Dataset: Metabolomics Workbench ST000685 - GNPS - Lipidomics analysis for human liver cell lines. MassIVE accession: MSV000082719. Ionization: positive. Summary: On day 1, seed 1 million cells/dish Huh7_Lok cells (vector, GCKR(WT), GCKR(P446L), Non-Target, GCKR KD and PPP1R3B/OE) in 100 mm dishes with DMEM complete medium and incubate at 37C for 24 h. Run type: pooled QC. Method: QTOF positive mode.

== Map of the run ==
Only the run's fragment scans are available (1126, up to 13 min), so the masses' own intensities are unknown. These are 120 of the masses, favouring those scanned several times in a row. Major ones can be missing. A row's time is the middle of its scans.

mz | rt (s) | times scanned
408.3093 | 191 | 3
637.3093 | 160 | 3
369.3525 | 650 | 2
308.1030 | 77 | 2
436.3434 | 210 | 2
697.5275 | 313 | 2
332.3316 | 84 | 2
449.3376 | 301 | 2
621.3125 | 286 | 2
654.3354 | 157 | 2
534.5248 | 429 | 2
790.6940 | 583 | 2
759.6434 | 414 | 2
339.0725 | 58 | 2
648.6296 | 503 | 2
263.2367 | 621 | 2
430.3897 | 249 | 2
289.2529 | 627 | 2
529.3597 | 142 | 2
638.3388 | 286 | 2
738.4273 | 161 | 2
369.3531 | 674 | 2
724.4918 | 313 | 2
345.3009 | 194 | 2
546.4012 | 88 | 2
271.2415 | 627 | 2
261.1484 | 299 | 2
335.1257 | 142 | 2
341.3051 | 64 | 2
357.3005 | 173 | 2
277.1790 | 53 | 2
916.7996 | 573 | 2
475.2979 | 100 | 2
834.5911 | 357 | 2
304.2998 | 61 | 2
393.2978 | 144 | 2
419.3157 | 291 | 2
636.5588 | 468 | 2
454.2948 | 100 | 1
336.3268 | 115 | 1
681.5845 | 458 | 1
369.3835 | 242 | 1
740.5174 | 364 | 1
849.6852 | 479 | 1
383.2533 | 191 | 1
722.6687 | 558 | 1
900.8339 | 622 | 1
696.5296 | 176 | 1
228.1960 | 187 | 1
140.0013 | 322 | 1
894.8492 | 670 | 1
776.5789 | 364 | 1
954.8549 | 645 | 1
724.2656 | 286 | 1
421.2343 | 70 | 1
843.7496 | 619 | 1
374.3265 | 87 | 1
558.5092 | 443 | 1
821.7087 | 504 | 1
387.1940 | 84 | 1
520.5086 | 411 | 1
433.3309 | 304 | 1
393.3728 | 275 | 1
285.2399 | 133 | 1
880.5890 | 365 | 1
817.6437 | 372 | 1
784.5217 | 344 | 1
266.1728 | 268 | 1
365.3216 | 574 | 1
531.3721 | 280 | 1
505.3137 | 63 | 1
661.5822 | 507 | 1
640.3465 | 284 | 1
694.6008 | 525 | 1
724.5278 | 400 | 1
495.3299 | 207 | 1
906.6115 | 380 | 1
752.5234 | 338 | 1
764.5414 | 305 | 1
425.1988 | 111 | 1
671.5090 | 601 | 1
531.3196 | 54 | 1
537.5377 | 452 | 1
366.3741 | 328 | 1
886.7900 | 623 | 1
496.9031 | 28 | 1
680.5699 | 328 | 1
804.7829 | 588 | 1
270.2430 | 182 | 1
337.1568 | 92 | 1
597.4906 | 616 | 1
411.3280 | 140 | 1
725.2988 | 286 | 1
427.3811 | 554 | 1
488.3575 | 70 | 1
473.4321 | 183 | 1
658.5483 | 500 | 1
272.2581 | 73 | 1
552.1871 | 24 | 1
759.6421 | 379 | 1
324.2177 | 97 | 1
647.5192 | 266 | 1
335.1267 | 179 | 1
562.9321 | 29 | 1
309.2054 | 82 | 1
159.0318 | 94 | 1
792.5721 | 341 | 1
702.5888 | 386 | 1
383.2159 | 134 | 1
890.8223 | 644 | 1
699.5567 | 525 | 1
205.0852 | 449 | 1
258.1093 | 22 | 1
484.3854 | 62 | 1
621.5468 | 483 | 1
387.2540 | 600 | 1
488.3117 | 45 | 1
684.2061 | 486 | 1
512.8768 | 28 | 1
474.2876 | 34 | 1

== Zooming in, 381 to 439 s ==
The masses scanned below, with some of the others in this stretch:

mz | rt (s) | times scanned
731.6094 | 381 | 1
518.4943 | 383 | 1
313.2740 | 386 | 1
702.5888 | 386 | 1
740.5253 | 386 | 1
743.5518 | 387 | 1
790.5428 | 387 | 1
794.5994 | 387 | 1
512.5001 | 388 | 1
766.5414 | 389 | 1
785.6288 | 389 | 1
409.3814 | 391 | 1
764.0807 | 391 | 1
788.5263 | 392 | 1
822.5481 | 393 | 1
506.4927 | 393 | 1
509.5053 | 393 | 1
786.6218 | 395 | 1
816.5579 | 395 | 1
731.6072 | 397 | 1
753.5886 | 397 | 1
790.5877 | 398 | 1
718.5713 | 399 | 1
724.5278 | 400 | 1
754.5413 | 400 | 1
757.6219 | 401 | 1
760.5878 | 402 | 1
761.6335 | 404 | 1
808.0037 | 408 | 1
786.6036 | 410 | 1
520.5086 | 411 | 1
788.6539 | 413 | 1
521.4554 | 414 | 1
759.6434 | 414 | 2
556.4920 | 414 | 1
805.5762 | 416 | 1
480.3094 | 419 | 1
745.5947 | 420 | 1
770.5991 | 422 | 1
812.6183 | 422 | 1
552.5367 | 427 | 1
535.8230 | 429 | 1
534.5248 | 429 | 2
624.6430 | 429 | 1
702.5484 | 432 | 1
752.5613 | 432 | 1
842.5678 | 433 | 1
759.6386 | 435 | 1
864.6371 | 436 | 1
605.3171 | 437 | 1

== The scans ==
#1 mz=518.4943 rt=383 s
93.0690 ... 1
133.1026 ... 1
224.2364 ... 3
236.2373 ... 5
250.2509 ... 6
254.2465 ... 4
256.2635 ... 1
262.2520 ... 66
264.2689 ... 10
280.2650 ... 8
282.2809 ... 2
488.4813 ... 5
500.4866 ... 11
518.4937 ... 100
Ion formula C34H64NO2+; adduct and structure open. Estimated probability 1.00.
Annotated peaks: 224.2364 C15H30N+ | 236.2373 C16H30N+ | 250.2509 C17H32N+ | 254.2465 C16H32NO+ | 262.2520 C18H32N+ | 264.2689 C18H34N+ | 280.2650 C18H34NO+ | 488.4813 C33H62NO+ (CH2O lost) | 518.4937 C34H64NO2+ (precursor)

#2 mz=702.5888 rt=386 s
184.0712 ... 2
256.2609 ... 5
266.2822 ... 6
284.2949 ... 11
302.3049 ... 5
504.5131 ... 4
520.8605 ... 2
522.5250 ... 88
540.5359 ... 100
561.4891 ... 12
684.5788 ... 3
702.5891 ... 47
[M+H]+ of C40H79NO8. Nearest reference: HexCer 34:0;O2; the fit is partial. Sum composition; the individual chains are not resolved.
Annotated peaks: 256.2609 C16H34NO+ | 266.2822 C18H36N+ | 284.2949 C18H38NO+ | 504.5131 C34H66NO+ | 522.5250 C34H68NO2+ | 540.5359 C34H70NO3+ | 702.5891 C40H80NO8+ (precursor)

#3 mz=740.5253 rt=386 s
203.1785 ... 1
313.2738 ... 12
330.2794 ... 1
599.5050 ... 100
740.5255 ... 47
Ion formula C41H75NO8P+; adduct and structure open. Estimated probability 1.00.
Annotated peaks: 313.2738 C19H37O3+ | 599.5050 C39H67O4+ | 740.5255 C41H75NO8P+ (precursor)

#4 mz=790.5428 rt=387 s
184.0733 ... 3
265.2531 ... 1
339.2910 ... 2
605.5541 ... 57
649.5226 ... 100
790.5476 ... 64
PE 40:7, C45H76NO8P, [M+H]+; phosphatidylethanolamine by its class-specific fragments.
Annotated peaks: 605.5541 C39H73O4+ | 649.5226 C43H69O4+

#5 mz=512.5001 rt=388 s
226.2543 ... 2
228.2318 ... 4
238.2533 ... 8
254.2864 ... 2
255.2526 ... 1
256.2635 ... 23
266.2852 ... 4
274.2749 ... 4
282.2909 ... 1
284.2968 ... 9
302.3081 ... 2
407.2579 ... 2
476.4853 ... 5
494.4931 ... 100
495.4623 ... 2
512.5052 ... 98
[M+H]+ of Cer 32:0;O2, C32H65NO3. Estimated probability 0.97.
Annotated peaks: 228.2318 C14H30NO+ | 238.2533 C16H32N+ | 256.2635 C16H34NO+ | 266.2852 C18H36N+ | 476.4853 C32H62NO+ (2 H2O lost) | 494.4931 C32H64NO2+ (H2O lost) | 512.5052 C32H66NO3+ (precursor)

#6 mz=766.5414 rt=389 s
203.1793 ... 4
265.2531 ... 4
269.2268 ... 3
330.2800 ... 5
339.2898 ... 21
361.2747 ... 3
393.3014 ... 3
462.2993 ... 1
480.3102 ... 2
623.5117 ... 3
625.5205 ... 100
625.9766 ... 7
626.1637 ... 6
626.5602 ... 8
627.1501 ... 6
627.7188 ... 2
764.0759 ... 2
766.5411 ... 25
[M+H]+ of PE 38:5, C43H76NO8P (rule-based lipid annotation).
Annotated peaks: 203.1793 C15H23+ | 330.2800 C22H36NO+ | 339.2898 C21H39O3+ | 625.5205 C41H69O4+ | 766.5411 C43H77NO8P+ (precursor)

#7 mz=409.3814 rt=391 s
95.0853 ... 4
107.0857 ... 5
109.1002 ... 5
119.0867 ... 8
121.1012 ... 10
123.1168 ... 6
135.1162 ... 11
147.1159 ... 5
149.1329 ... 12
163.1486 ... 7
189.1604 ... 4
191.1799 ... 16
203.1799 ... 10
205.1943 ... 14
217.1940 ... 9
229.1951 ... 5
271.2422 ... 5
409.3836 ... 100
Ion formula C30H49+; adduct and structure open. Estimated probability 1.00.
Annotated peaks: 95.0853 C7H11+ | 107.0857 C8H11+ | 109.1002 C8H13+ | 119.0867 C9H11+ | 121.1012 C9H13+ | 123.1168 C9H15+ | 135.1162 C10H15+ | 147.1159 C11H15+ | 149.1329 C11H17+ | 163.1486 C12H19+ | 191.1799 C14H23+ | 203.1799 C15H23+ | 205.1943 C15H25+ | 217.1940 C16H25+ | 229.1951 C17H25+ | 271.2422 C20H31+ | 409.3836 C30H49+ (precursor)

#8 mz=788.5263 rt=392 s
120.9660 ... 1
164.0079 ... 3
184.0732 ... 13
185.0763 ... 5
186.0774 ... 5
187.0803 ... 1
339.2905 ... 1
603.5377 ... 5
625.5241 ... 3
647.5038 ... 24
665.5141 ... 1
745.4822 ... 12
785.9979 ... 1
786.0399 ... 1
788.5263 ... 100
Comes out with scan 6, and together they fit one molecule, C43H76NO8P, as [M+H]+ there and [M+Na]+ here. Going by this scan only: Level 4: C45H75NO8P+.
Annotated peaks: 184.0732 C5H15NO4P+ | 603.5377 C39H71O4+ | 647.5038 C43H67O4+ | 665.5141 C43H69O5+ | 745.4822 C43H70O8P+ (C2H5N lost) | 788.5263 C45H75NO8P+ (precursor)

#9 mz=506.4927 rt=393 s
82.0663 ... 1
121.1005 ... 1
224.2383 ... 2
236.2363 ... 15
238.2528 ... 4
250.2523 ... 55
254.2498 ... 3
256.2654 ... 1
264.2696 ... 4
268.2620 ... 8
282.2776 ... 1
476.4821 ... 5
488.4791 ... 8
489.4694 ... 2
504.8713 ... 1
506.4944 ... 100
Likely formula C33H65NO3 ([M+H-H2O]+, ion C33H64NO2+). Estimated probability 0.98. Class: Sphingolipids.
Annotated peaks: 236.2363 C16H30N+ | 238.2528 C16H32N+ | 250.2523 C17H32N+ | 264.2696 C18H34N+ | 268.2620 C17H34NO+ | 476.4821 C32H62NO+ (CH2O lost) | 488.4791 C33H62NO+ (H2O lost) | 506.4944 C33H64NO2+ (precursor)

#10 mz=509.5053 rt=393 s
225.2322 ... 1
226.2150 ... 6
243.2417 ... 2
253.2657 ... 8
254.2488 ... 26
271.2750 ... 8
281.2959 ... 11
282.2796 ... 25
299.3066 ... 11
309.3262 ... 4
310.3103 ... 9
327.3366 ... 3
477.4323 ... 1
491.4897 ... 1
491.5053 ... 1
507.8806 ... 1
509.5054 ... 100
Likely formula C32H64N2O2 ([M+H]+, ion C32H65N2O2+). Estimated probability 0.93.
Possible structures for C32H64N2O2 [M+H]+ (probability): N-[2-(tetradecanoylamino)ethyl]hexadecanamide, CCCCCCCCCCCCCCCC(=O)NCCNC(=O)CCCCCCCCCCCCC: 0.50 | other: 0.50
Annotated peaks: 226.2150 C14H28NO+ | 243.2417 C14H31N2O+ | 254.2488 C16H32NO+ | 271.2750 C16H35N2O+ | 281.2959 C18H37N2+ | 282.2796 C18H36NO+ | 299.3066 C18H39N2O+ | 309.3262 C20H41N2+ | 310.3103 C20H40NO+ | 327.3366 C20H43N2O+ | 509.5054 C32H65N2O2+ (precursor)

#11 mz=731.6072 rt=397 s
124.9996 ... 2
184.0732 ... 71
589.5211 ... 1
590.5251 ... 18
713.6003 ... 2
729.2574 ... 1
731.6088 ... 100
Level 3: SM 36:1;O2 | C41H83N2O6P | [M+H]+. Only the total of carbons and double bonds is known.
Annotated peaks: 590.5251 C34H73NO4P+ | 731.6088 C41H84N2O6P+ (precursor)

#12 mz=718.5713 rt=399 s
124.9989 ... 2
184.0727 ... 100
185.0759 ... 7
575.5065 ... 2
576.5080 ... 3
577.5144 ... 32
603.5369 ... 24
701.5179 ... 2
Likely formula C40H80NO7P ([M+H]+, ion C40H81NO7P+). Estimated probability 0.97.
Annotated peaks: 184.0727 C5H15NO4P+ | 603.5369 C39H71O4+

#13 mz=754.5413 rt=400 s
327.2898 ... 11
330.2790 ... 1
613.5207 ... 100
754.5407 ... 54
Ion formula C42H77NO8P+; adduct and structure open. Estimated probability 1.00.
Annotated peaks: 327.2898 C20H39O3+ | 613.5207 C40H69O4+ | 754.5407 C42H77NO8P+ (precursor)

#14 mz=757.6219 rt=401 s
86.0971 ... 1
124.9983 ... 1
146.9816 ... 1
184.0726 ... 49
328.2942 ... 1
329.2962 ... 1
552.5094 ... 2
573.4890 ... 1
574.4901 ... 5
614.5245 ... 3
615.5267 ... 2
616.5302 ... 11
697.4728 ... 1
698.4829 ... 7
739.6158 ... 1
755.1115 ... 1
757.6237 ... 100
Likely the lipid SM 38:2;O2 (C43H85N2O6P, [M+H]+). Estimated probability 0.80.
Annotated peaks: 184.0726 C5H15NO4P+ | 614.5245 C36H73NO4P+ | 757.6237 C43H86N2O6P+ (precursor)

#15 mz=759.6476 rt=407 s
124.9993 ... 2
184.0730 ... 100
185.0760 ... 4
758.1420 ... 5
Ion formula probably C43H88N2O6P+. This scan alone may not settle the call. Estimated probability 0.50.
Annotated peaks: 184.0730 C5H15NO4P+

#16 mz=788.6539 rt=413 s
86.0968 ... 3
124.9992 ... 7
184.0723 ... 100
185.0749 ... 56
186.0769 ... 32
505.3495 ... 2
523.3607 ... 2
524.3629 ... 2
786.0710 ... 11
Level 3: PC O-37:1 | C45H90NO7P | [M+H]+.
Annotated peaks: 124.9992 C2H6O4P+ | 184.0723 C5H15NO4P+

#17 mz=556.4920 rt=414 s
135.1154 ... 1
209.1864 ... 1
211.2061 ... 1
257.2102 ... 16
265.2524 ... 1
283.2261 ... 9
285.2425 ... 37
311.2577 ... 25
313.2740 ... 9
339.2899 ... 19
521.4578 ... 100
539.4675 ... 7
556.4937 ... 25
Likely formula C33H62O5 ([M+NH4]+, ion C33H66NO5+). Estimated probability 1.00. Class: Glycerolipids.
Annotated peaks: 257.2102 C15H29O3+ | 283.2261 C17H31O3+ | 285.2425 C17H33O3+ | 311.2577 C19H35O3+ | 313.2740 C19H37O3+ | 339.2899 C21H39O3+ | 521.4578 C33H61O4+ (H2O + NH3 lost) | 539.4675 C33H63O5+ (NH3 lost) | 556.4937 C33H66NO5+ (precursor)

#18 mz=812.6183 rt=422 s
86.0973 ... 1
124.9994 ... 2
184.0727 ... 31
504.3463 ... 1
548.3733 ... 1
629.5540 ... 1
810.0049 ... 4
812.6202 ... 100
Lipid: PC 38:3 (C46H86NO8P, [M+H]+). Only the total of carbons and double bonds is known.
Annotated peaks: 124.9994 C2H6O4P+ | 184.0727 C5H15NO4P+ | 548.3733 C28H55NO7P+ | 812.6202 C46H87NO8P+ (precursor)

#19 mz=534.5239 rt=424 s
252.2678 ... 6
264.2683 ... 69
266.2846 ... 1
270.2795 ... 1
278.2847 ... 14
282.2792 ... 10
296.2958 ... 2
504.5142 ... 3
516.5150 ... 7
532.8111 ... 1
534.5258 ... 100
Ion formula C35H68NO2+; adduct and structure open. Estimated probability 1.00.
Annotated peaks: 252.2678 C17H34N+ | 264.2683 C18H34N+ | 278.2847 C19H36N+ | 282.2792 C18H36NO+ | 504.5142 C34H66NO+ (CH2O lost) | 516.5150 C35H66NO+ (H2O lost) | 534.5258 C35H68NO2+ (precursor)

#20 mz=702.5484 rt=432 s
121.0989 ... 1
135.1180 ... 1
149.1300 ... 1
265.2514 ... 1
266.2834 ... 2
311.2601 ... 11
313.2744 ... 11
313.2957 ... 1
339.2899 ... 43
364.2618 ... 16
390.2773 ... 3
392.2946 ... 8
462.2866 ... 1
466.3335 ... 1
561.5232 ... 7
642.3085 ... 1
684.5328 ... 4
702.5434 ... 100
Likely formula C39H76NO7P ([M+H]+, ion C39H77NO7P+). Estimated probability 0.98.
Annotated peaks: 266.2834 C18H36N+ | 313.2744 C19H37O3+ | 339.2899 C21H39O3+ | 390.2773 C20H41NO4P+ | 392.2946 C20H43NO4P+ | 561.5232 C37H69O3+ | 684.5328 C39H75NO6P+ (H2O lost) | 702.5434 C39H77NO7P+ (precursor)

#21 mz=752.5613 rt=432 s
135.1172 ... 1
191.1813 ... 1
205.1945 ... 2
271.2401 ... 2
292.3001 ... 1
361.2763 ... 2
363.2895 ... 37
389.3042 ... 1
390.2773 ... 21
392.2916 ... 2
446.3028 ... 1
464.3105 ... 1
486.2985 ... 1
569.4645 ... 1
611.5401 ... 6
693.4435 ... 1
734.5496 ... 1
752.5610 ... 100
Likely formula C43H78NO7P ([M+H]+, ion C43H79NO7P+). Estimated probability 0.98.
Annotated peaks: 205.1945 C15H25+ | 271.2401 C20H31+ | 363.2895 C23H39O3+ | 611.5401 C41H71O3+ | 752.5610 C43H79NO7P+ (precursor)

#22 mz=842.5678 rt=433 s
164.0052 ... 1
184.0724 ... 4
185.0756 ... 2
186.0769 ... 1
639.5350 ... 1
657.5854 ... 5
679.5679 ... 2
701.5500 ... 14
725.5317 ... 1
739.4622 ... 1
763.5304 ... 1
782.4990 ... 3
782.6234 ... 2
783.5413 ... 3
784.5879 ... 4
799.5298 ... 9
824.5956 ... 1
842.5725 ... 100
Ion formula probably C47H82NNaO8P+. Another ion of the same compound would help confirm this. Estimated probability 0.77.
Annotated peaks: 739.4622 C42H69NaO7P+ | 799.5298 C45H77NaO8P+ (C2H5N lost) | 842.5725 C47H82NNaO8P+ (precursor)

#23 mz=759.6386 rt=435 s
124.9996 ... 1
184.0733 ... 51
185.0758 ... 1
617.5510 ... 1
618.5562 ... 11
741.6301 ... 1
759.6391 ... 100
sphingomyelin; SM 38:1;O2; C43H87N2O6P; [M+H]+. Only the total of carbons and double bonds is known.
Annotated peaks: 618.5562 C36H77NO4P+ | 759.6391 C43H88N2O6P+ (precursor)

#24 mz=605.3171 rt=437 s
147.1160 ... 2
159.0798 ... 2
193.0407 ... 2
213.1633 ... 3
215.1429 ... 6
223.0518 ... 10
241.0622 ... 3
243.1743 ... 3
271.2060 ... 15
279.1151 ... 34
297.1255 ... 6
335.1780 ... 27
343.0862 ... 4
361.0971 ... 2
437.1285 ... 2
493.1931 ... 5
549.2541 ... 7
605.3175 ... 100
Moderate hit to Bis (2,4-di-tert-butylphenyl) pentaerythritol diphosphite, CC(C)(C)c1ccc(OP2OCC3(COP(Oc4ccc(C(C)(C)C)cc4C(C)(C)C)OC3)CO2)c(C(C)(C)C)c1; C33H50O6P2 as [M+H]+. The formula is firmer than the structure.
Annotated peaks: 159.0798 C11H11O+ | 213.1633 C16H21+ | 215.1429 C15H19O+ | 243.1743 C17H23O+ | 271.2060 C19H27O+ | 335.1780 C19H28O3P+ | 605.3175 C33H51O6P2+ (precursor)

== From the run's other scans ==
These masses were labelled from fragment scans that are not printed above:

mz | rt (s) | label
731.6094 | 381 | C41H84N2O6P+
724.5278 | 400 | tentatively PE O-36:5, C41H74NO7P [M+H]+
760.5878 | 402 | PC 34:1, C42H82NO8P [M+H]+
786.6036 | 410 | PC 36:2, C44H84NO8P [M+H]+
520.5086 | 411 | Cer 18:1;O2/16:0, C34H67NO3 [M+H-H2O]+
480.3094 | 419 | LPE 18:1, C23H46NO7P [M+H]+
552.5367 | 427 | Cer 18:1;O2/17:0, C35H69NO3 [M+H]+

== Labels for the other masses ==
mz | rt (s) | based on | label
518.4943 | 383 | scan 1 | C34H64NO2+
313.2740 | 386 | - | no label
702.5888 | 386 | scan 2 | tentatively HexCer 34:0;O2 or an isomer, C40H79NO8 [M+H]+
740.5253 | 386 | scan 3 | C41H75NO8P+
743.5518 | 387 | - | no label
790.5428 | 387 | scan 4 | PE 40:7, C45H76NO8P [M+H]+
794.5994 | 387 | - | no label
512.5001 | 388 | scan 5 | Cer 32:0;O2, C32H65NO3 [M+H]+
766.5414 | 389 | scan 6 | PE 38:5, C43H76NO8P [M+H]+
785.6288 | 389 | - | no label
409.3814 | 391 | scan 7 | C30H49+
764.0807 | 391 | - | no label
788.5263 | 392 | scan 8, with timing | C45H75NO8P+, though it may just be [M+Na]+ of the molecule that gives 766.5414 (PE 38:5)
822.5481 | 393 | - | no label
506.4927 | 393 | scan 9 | probably C33H65NO3 [M+H-H2O]+
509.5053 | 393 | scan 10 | probably C32H64N2O2 [M+H]+
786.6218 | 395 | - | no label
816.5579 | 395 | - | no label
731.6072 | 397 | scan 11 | SM 36:1;O2, C41H83N2O6P [M+H]+
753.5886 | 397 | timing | probably [M+Na]+ of the molecule that gives 731.6072 (SM 36:1;O2)
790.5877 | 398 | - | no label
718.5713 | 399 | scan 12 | probably C40H80NO7P [M+H]+
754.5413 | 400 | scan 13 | C42H77NO8P+
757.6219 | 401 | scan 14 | likely SM 38:2;O2, C43H85N2O6P [M+H]+
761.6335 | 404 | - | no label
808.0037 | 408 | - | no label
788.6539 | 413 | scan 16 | PC O-37:1, C45H90NO7P [M+H]+
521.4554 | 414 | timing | probably [M+H-H2O]+ of the molecule that gives 556.4920 (C33H62O5)
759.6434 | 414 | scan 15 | tentatively C43H88N2O6P+
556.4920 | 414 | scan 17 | probably C33H62O5 [M+NH4]+
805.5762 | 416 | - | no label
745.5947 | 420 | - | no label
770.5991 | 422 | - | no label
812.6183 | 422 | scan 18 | PC 38:3, C46H86NO8P [M+H]+
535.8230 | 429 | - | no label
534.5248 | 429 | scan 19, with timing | probably [M+H-H2O]+ of the molecule that gives 552.5367 (Cer 18:1;O2/17:0)
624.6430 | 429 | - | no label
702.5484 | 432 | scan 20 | probably C39H76NO7P [M+H]+
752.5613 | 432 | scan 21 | probably C43H78NO7P [M+H]+
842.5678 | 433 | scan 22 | tentatively C47H82NNaO8P+
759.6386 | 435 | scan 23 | SM 38:1;O2, C43H87N2O6P [M+H]+
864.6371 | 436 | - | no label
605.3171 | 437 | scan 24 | tentatively Bis (2,4-di-tert-butylphenyl) pentaerythritol diphosphite or an isomer, C33H50O6P2 [M+H]+, usually a lab contaminant

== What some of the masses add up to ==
- At 397 s, 2 masses probably come from one molecule, SM 36:1;O2 (C41H83N2O6P): 731.6072 [M+H]+ and 753.5886 [M+Na]+.
- At 414 s, 2 masses probably come from one molecule, C33H62O5: 556.4920 [M+NH4]+ and 521.4554 [M+H-H2O]+.
- At 427 s, 2 masses probably come from one molecule, Cer 18:1;O2/17:0 (C35H69NO3): 552.5367 [M+H]+ and 534.5248 [M+H-H2O]+.